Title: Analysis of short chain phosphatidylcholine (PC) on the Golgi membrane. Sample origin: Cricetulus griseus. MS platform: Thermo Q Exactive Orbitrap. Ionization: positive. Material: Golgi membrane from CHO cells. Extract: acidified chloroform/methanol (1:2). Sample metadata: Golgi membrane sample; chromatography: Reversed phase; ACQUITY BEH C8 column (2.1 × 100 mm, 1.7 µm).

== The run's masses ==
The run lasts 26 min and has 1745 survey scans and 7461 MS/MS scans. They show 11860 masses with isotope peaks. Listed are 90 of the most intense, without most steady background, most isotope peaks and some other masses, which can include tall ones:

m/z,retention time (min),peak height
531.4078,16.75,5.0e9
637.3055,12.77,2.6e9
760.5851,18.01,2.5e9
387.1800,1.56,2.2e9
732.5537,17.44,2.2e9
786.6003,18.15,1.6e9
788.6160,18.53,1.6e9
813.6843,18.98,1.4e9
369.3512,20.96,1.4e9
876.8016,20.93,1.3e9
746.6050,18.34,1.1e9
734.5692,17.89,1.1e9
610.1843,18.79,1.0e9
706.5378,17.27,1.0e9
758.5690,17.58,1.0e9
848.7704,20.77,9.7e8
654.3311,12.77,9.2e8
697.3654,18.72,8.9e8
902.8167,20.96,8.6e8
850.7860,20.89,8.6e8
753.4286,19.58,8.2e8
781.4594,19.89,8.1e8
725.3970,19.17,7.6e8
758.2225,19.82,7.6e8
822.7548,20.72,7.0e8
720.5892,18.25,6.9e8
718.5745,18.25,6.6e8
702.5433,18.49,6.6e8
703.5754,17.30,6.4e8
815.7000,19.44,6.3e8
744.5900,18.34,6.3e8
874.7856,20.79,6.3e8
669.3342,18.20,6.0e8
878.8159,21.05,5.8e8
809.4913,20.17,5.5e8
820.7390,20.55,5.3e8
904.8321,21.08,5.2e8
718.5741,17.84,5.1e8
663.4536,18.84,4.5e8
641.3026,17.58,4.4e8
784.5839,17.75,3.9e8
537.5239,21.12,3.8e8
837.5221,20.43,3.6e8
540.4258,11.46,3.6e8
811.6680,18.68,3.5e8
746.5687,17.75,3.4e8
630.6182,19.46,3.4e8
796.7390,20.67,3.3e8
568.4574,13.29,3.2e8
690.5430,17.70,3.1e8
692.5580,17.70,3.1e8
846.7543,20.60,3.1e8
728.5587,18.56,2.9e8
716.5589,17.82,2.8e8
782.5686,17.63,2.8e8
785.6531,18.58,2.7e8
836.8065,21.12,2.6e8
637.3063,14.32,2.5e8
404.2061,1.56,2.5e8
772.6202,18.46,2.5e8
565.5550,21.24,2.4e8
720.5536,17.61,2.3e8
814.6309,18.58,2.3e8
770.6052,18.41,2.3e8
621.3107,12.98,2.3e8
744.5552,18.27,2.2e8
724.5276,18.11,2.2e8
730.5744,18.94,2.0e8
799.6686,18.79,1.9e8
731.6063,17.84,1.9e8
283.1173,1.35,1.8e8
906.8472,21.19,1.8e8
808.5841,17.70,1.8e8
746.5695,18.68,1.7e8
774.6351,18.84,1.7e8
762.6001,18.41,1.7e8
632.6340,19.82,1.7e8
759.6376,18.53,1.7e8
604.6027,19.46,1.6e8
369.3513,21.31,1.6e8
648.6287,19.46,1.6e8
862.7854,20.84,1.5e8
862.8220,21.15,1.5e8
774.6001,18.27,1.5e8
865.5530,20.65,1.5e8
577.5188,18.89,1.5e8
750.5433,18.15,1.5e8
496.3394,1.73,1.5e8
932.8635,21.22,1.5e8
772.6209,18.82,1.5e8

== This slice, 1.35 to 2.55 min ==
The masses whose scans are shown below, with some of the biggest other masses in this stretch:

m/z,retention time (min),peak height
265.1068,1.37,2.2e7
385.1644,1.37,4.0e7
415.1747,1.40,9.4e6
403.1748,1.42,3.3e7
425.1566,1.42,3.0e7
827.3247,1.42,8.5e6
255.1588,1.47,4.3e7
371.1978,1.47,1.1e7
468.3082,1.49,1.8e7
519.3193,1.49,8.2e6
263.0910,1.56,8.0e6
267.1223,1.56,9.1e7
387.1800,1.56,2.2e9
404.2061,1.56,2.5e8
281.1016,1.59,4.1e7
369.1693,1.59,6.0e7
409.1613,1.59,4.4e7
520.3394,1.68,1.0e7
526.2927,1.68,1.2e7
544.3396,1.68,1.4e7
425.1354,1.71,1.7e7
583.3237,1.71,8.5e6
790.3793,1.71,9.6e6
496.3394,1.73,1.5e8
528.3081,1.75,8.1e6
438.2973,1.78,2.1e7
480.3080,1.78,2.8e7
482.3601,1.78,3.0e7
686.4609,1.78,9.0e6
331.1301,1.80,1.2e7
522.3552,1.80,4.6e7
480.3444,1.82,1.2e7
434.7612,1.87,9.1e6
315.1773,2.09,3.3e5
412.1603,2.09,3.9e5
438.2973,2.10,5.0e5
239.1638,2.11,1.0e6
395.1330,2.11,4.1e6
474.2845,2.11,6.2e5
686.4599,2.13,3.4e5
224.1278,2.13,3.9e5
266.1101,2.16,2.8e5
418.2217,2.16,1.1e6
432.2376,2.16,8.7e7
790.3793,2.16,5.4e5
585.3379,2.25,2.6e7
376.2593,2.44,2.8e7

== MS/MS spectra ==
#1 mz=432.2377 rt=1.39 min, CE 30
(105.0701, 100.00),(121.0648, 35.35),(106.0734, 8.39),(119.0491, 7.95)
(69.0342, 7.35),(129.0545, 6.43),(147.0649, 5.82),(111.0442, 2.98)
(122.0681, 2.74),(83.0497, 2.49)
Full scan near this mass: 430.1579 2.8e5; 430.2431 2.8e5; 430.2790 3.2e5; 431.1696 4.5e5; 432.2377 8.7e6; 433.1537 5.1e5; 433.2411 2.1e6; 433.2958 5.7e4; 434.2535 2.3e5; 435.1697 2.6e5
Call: Likely formula C24H30O6 ([M+NH4]+, ion C24H34NO6+). Confidence 0.98.
Assigned peaks:
- 69.0342: C4H5O+
- 105.0701: C8H9+
- 119.0491: C8H7O+
- 121.0648: C8H9O+
- 129.0545: C6H9O3+
- 147.0649: C6H11O4+

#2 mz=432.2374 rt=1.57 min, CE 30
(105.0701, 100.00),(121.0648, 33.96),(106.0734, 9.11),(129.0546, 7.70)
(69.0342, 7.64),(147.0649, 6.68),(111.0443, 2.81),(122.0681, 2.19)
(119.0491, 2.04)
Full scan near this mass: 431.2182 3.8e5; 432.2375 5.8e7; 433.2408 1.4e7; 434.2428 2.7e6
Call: Likely formula C24H30O6 ([M+NH4]+, ion C24H34NO6+). Confidence 0.99.
Assigned peaks:
- 69.0342: C4H5O+
- 105.0701: C8H9+
- 121.0648: C8H9O+
- 129.0546: C6H9O3+
- 147.0649: C6H11O4+

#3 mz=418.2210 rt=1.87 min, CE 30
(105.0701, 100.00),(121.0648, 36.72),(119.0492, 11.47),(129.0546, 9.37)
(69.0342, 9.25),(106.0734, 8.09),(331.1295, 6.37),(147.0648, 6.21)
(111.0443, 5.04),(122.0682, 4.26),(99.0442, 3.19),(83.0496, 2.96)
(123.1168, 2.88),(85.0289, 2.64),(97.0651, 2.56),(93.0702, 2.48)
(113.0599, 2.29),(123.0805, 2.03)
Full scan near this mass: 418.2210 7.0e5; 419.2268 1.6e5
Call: Likely formula C23H28O6 ([M+NH4]+, ion C23H32NO6+). Confidence 0.72.
Assigned peaks:
- 69.0342: C4H5O+
- 105.0701: C8H9+
- 111.0443: C6H7O2+
- 119.0492: C8H7O+
- 121.0648: C8H9O+
- 129.0546: C6H9O3+
- 147.0648: C6H11O4+
Structure candidates for C23H28O6 [M+NH4]+, most likely first:
- Cc1ccc(C2OC(C(O)CO)C3OC(c4ccc(C)cc4)OC(C)C3O2)cc1 (in silico): 0.08
- Cc1ccc(C2COC3COC(c4ccc(C)cc4)OC3C(C(O)CO)O2)cc1: 0.04
- Cc1ccc(C2OC3COC(c4ccc(C)c(C)c4)OC3C(C(O)CO)O2)cc1: 0.04
- something else: 0.84

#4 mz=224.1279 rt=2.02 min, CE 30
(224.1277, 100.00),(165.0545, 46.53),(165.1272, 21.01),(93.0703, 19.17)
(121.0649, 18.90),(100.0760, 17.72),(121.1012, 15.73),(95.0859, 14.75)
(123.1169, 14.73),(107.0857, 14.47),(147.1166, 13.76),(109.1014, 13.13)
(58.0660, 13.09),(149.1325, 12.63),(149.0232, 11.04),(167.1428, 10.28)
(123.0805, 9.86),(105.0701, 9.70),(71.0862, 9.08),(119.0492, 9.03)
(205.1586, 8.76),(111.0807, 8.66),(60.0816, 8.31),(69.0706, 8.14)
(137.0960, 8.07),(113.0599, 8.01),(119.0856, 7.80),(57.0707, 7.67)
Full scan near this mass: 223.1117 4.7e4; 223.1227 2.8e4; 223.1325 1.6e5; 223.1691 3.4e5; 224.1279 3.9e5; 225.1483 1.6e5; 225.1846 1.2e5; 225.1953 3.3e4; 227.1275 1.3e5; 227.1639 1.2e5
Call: Best ion formula, uncertain: C12H18NO3+. Confidence 0.82.
Assigned peaks:
- 57.0707: C4H9+
- 58.0660: C3H8N+
- 60.0816: C3H10N+
- 69.0706: C5H9+
- 71.0862: C5H11+
- 93.0703: C7H9+
- 95.0859: C7H11+
- 100.0760: C5H10NO+
- 105.0701: C8H9+
- 107.0857: C8H11+
- 109.1014: C8H13+
- 111.0807: C7H11O+
- 113.0599: C6H9O2+
- 119.0492: C8H7O+
- 119.0856: C9H11+
- 121.0649: C8H9O+
- 121.1012: C9H13+
- 123.0805: C8H11O+
- 137.0960: C9H13O+ loss of C3H5NO2
- 147.1166: C11H15+ loss of CH3NO3
- 149.1325: C11H17+ loss of CHNO3
- 165.0545: C9H9O3+ loss of C3H9N
- 165.1272: C11H17O+ loss of CHNO2
- 224.1277: precursor

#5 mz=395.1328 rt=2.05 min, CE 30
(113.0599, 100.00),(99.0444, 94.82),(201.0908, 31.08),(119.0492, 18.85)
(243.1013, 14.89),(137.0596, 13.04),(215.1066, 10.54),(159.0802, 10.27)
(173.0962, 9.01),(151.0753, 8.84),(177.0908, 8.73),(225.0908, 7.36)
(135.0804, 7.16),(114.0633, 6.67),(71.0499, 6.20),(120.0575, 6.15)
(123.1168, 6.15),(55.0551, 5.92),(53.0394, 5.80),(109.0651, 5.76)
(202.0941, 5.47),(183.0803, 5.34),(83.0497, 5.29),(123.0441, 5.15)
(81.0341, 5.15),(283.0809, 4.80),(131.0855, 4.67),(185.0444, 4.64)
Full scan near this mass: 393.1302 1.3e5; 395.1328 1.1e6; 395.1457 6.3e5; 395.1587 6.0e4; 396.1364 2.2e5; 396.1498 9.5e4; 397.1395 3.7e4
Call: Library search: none. Ranked ion formulas (unconfirmed): C19H23O9+, score 0.81; C13H24N4O8P+, score 0.10. If C19H23O9+: fragment formulas: 283.0809 C13H15O7+, 243.1013 C15H15O3+, 225.0908 C15H13O2+, 215.1066 C14H15O2+, 201.0908 C13H13O2+, 185.0444 C8H9O5+, 183.0803 C13H11O+, 177.0908 C11H13O2+, 173.0962 C12H13O+, 159.0802 C11H11O+, 151.0753 C9H11O2+, 137.0596 C8H9O2+, 135.0804 C9H11O+, 131.0855 C10H11+, 123.0441 C7H7O2+, 119.0492 C8H7O+, 113.0599 C6H9O2+, 109.0651 C7H9O+, 99.0444 C5H7O2+, 83.0497 C5H7O+, 81.0341 C5H5O+, 71.0499 C4H7O+, 55.0551 C4H7+, 53.0394 C4H5+.

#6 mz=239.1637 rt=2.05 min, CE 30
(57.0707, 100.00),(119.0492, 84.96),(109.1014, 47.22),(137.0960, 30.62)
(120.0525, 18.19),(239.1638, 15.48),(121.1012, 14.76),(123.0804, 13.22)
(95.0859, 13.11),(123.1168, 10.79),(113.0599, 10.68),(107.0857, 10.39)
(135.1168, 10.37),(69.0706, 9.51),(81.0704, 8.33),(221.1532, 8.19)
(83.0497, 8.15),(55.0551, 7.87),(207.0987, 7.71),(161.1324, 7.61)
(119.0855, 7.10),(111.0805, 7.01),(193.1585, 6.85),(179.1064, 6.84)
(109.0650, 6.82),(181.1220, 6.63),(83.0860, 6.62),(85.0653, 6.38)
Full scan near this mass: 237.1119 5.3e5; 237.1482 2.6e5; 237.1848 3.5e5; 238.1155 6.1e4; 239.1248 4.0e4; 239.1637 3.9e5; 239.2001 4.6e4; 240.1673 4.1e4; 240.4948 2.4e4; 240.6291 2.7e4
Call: Likely formula C14H22O3 ([M+H]+, ion C14H23O3+). Confidence 0.84.
Assigned peaks:
- 55.0551: C4H7+
- 57.0707: C4H9+
- 69.0706: C5H9+
- 81.0704: C6H9+
- 83.0497: C5H7O+
- 83.0860: C6H11+
- 85.0653: C5H9O+
- 95.0859: C7H11+
- 107.0857: C8H11+
- 109.0650: C7H9O+
- 109.1014: C8H13+
- 111.0805: C7H11O+
- 113.0599: C6H9O2+
- 119.0492: C8H7O+
- 119.0855: C9H11+
- 121.1012: C9H13+
- 123.0804: C8H11O+
- 135.1168: C10H15+
- 137.0960: C9H13O+
- 161.1324: C12H17+ loss of C2H6O3
- 179.1064: C11H15O2+ loss of C3H8O
- 181.1220: C11H17O2+ loss of C3H6O
- 193.1585: C13H21O+ loss of CH2O2
- 221.1532: C14H21O2+ loss of H2O
- 239.1638: precursor

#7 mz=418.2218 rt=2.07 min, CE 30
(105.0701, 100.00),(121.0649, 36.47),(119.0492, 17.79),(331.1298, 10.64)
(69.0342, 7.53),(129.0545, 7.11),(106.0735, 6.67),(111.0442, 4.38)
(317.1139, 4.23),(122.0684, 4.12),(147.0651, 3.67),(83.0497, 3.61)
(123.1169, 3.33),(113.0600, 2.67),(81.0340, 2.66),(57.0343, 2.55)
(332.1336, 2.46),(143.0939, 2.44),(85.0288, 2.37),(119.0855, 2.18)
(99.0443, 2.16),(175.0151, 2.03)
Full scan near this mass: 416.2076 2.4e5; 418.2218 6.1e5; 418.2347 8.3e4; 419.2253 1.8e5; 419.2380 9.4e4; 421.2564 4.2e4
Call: Likely formula C23H28O6 ([M+NH4]+, ion C23H32NO6+). Confidence 0.71.
Assigned peaks:
- 69.0342: C4H5O+
- 105.0701: C8H9+
- 111.0442: C6H7O2+
- 119.0492: C8H7O+
- 121.0649: C8H9O+
- 129.0545: C6H9O3+
Structure candidates for C23H28O6 [M+NH4]+, most likely first:
- Cc1ccc(C2OC(C(O)CO)C3OC(c4ccc(C)cc4)OC(C)C3O2)cc1 (in silico): 0.08
- Cc1ccc(C2COC3COC(c4ccc(C)cc4)OC3C(C(O)CO)O2)cc1: 0.04
- Cc1ccc(C2OC3COC(c4ccc(C)c(C)c4)OC3C(C(O)CO)O2)cc1: 0.04
- something else: 0.84

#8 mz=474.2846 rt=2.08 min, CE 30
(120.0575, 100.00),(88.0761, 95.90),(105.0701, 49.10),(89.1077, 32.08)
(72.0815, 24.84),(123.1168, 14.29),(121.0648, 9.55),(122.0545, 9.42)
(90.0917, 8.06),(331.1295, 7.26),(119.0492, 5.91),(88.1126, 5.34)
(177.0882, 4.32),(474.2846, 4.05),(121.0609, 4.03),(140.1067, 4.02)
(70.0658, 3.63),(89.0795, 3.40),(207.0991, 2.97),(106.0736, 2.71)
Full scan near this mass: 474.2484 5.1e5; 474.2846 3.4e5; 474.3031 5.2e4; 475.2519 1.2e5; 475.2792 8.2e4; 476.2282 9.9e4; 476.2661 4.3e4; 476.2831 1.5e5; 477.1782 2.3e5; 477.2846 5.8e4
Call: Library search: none. No confident formula. Small ions: 121.0648 C8H9O+, 105.0701 C8H9+, 90.0917 C4H12NO+, 89.1077 C4H13N2+, 88.1126 C5H14N+, 88.0761 C4H10NO+, 72.0815 C4H10N+. The spectrum may be mixed.

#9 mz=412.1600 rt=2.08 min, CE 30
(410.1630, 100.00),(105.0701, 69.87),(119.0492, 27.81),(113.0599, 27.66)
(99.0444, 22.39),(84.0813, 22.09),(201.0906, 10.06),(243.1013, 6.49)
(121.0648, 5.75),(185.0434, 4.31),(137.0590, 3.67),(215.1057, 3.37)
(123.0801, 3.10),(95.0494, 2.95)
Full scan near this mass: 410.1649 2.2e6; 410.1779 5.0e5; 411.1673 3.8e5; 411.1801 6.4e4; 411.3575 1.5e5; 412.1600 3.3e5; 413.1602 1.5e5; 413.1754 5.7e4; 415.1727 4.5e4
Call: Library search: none. No confident formula. Small ions: 121.0648 C8H9O+, 113.0599 C6H9O2+, 105.0701 C8H9+, 99.0444 C5H7O2+, 84.0813 C5H10N+. Often a marker: 84.0813 (lysine or pipecolate immonium); isomers are possible.

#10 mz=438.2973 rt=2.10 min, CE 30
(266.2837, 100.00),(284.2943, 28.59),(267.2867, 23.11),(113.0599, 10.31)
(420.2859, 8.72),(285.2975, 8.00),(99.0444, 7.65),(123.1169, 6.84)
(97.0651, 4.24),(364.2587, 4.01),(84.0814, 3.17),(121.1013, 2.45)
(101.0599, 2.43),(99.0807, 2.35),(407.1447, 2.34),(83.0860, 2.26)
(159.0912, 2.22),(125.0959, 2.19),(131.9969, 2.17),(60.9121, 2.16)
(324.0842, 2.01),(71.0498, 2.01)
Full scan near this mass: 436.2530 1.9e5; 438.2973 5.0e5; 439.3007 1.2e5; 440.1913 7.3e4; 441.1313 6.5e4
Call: Tentative: LPE O-16:1 (C21H44NO6P, [M+H]+).
Assigned peaks:
- 83.0860: C6H11+
- 84.0814: C5H10N+
- 266.2837: C18H36N+
- 284.2943: C18H38NO+

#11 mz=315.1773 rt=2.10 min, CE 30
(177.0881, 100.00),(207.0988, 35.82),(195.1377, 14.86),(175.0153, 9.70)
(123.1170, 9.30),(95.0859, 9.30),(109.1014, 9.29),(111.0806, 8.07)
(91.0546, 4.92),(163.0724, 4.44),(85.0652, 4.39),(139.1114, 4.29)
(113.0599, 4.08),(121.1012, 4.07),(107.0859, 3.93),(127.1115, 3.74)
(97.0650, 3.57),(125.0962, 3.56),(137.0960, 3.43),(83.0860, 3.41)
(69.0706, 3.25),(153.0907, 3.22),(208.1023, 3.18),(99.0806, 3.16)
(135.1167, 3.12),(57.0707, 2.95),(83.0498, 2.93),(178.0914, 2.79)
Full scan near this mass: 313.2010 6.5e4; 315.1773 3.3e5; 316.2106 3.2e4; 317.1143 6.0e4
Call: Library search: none. No confident formula. Small ions: 111.0806 C7H11O+, 109.1014 C8H13+, 95.0859 C7H11+.

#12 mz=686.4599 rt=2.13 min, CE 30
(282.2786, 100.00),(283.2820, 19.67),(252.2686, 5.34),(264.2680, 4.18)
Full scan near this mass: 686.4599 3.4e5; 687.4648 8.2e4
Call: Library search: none. Ranked ion formulas (unconfirmed): C33H69NO11P+, score 0.29; C38H65NNaO8+, score 0.11.

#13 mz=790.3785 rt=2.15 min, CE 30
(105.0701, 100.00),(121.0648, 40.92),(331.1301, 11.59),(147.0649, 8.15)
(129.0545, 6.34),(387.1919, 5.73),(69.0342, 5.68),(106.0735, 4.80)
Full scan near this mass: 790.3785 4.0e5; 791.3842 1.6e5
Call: Likely formula C22H26O6 ([2M+NH4]+, ion C44H56NO12+). This ion alone may not settle the call. Confidence 0.85.
Assigned peaks:
- 69.0342: C4H5O+
- 105.0701: C8H9+
- 121.0648: C8H9O+
- 129.0545: C6H9O3+
- 147.0649: C6H11O4+

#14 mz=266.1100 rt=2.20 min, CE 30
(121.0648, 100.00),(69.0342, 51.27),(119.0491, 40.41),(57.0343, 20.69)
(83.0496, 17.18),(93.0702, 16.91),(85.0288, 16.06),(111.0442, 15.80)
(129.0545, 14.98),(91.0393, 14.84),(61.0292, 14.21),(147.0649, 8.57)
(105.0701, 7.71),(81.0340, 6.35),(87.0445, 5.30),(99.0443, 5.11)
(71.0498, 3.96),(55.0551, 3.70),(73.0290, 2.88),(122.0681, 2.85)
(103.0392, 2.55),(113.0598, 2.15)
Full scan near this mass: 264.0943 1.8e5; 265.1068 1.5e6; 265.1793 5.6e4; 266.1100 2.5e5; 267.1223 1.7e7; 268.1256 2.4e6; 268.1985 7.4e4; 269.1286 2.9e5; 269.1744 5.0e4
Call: Composition C14H17O5+; not identified further. What was isolated is the M+1 isotope of that ion. Confidence 0.97.

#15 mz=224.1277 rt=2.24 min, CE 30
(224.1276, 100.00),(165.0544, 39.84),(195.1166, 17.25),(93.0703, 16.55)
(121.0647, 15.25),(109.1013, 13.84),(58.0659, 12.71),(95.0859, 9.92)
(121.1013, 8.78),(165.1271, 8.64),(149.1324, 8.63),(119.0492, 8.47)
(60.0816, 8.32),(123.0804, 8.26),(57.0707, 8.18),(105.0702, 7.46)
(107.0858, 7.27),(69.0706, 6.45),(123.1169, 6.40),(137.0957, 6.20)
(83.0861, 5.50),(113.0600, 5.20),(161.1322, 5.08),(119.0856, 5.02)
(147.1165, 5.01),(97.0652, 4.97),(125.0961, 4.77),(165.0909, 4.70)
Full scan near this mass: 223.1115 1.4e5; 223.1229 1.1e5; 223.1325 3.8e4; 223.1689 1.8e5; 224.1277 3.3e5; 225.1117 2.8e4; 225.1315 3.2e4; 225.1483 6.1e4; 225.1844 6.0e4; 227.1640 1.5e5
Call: Best ion formula, uncertain: C12H18NO3+. Confidence 0.59.
Assigned peaks:
- 57.0707: C4H9+
- 58.0659: C3H8N+
- 60.0816: C3H10N+
- 69.0706: C5H9+
- 83.0861: C6H11+
- 93.0703: C7H9+
- 95.0859: C7H11+
- 97.0652: C6H9O+
- 105.0702: C8H9+
- 107.0858: C8H11+
- 109.1013: C8H13+
- 113.0600: C6H9O2+
- 119.0492: C8H7O+
- 119.0856: C9H11+
- 121.0647: C8H9O+
- 121.1013: C9H13+
- 123.0804: C8H11O+
- 125.0961: C8H13O+ loss of C4H5NO2
- 137.0957: C9H13O+ loss of C3H5NO2
- 147.1165: C11H15+ loss of CH3NO3
- 149.1324: C11H17+ loss of CHNO3
- 165.0544: C9H9O3+ loss of C3H9N
- 165.0909: C10H13O2+ loss of C2H5NO
- 165.1271: C11H17O+ loss of CHNO2
- 224.1276: precursor

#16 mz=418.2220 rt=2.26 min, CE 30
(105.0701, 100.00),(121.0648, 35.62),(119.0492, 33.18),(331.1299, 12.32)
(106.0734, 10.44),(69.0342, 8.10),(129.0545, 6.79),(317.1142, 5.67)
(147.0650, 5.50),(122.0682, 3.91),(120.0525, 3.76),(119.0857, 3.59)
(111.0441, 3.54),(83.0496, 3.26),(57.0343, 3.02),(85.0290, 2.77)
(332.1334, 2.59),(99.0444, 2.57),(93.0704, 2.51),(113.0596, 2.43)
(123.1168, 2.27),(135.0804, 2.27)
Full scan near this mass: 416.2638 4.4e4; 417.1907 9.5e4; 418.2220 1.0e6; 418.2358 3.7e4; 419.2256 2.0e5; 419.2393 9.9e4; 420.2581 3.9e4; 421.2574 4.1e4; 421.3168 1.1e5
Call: Likely formula C23H28O6 ([M+NH4]+, ion C23H32NO6+). Confidence 0.71.
Assigned peaks:
- 69.0342: C4H5O+
- 105.0701: C8H9+
- 119.0492: C8H7O+
- 121.0648: C8H9O+
- 129.0545: C6H9O3+
- 147.0650: C6H11O4+
Structure candidates for C23H28O6 [M+NH4]+, most likely first:
- Cc1ccc(C2OC(C(O)CO)C3OC(c4ccc(C)cc4)OC(C)C3O2)cc1 (in silico): 0.08
- Cc1ccc(C2COC3COC(c4ccc(C)cc4)OC3C(C(O)CO)O2)cc1: 0.04
- Cc1ccc(C2OC3COC(c4ccc(C)c(C)c4)OC3C(C(O)CO)O2)cc1: 0.04
- something else: 0.84

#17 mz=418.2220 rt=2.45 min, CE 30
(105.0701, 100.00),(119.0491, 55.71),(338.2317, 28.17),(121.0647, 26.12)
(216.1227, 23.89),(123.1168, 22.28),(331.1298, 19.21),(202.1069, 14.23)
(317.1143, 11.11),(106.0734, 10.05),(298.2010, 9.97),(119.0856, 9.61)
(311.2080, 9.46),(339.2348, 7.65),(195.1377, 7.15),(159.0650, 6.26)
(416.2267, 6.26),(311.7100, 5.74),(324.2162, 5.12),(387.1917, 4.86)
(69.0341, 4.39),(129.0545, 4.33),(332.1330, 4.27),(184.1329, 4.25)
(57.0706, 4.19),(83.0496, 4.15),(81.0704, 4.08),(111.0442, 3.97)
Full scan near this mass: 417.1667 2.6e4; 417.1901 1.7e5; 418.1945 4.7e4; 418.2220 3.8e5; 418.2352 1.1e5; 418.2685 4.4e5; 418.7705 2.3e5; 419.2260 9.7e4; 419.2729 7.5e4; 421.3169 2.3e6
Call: Best ion formula, uncertain: C23H32NO6+. This scan alone may not settle the call. Confidence 0.72. The spectrum may be mixed.
Assigned peaks:
- 57.0706: C4H9+
- 69.0341: C4H5O+
- 81.0704: C6H9+
- 83.0496: C5H7O+
- 105.0701: C8H9+
- 119.0491: C8H7O+
- 119.0856: C9H11+
- 121.0647: C8H9O+
- 129.0545: C6H9O3+
- 159.0650: C7H11O4+
- 184.1329: C10H18NO2+
- 195.1377: C12H19O2+
- 202.1069: C9H16NO4+
- 216.1227: C10H18NO4+
- 298.2010: C16H28NO4+

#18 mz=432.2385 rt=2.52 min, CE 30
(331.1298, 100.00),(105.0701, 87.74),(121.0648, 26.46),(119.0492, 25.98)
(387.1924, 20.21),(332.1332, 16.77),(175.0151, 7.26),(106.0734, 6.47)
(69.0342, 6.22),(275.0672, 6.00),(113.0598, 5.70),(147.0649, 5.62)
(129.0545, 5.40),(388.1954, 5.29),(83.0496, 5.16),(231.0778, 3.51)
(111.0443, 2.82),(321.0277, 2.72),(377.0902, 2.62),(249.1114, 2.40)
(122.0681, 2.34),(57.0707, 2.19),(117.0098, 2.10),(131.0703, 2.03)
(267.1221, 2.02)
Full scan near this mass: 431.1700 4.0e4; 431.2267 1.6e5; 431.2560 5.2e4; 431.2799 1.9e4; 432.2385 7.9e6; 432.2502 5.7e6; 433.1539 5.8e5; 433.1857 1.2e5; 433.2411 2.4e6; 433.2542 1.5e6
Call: Likely formula C24H30O6 ([M+NH4]+, ion C24H34NO6+). This scan alone may not settle the call. Confidence 0.92.
Assigned peaks:
- 69.0342: C4H5O+
- 83.0496: C5H7O+
- 105.0701: C8H9+
- 113.0598: C6H9O2+
- 119.0492: C8H7O+
- 121.0648: C8H9O+
- 129.0545: C6H9O3+
- 147.0649: C6H11O4+

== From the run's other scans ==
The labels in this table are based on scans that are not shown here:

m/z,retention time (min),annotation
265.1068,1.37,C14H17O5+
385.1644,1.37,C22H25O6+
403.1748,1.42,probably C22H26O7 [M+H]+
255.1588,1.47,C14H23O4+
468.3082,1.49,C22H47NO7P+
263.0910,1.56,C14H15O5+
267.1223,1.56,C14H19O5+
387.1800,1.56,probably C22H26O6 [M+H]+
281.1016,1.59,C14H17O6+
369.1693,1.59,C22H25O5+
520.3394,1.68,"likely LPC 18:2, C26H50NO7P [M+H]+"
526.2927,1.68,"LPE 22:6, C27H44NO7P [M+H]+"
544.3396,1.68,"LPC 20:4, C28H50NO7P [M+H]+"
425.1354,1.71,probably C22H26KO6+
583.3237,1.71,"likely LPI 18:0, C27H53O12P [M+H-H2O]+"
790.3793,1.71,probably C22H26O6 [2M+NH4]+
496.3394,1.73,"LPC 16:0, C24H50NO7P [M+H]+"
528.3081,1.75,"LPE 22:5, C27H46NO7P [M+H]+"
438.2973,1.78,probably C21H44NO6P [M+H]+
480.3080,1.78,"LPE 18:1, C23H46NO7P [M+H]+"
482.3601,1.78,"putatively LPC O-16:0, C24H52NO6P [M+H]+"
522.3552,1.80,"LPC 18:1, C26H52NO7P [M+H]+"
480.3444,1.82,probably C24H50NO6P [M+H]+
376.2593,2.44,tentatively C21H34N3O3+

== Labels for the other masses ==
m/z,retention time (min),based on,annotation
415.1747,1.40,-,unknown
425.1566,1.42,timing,probably [M+Na]+ of the molecule that gives 403.1748 (C22H26O7)
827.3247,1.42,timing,probably [2M+Na]+ of the molecule that gives 403.1748 (C22H26O7)
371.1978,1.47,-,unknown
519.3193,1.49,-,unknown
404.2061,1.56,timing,probably [M+NH4]+ of the molecule that gives 387.1800 (C22H26O6)
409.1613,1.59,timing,probably [M+Na]+ of the molecule that gives 387.1800 (C22H26O6)
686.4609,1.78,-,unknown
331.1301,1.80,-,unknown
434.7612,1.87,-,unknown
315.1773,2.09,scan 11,unknown
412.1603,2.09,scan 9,unknown
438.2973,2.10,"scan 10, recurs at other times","tentatively LPE O-16:1 or an isomer, C21H44NO6P [M+H]+ (perhaps background, or a peak's tail)"
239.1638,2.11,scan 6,probably C14H22O3 [M+H]+
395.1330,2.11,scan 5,unknown
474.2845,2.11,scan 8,unknown
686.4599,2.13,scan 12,unknown
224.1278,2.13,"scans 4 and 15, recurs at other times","tentatively C12H18NO3+ (perhaps background, or a peak's tail)"
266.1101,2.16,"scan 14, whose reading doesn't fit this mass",unknown
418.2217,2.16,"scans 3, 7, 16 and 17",probably C23H28O6 [M+NH4]+
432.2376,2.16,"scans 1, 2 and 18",probably C24H30O6 [M+NH4]+
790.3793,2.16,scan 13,probably C22H26O6 [2M+NH4]+
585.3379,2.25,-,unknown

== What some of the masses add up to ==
- At 1.42 min, 3 masses probably come from one molecule, C22H26O7: 403.1748 [M+H]+, 425.1566 [M+Na]+ and 827.3247 [2M+Na]+.
- At 1.56 min, 3 masses probably come from one molecule, C22H26O6: 387.1800 [M+H]+, 409.1613 [M+Na]+ and 404.2061 [M+NH4]+.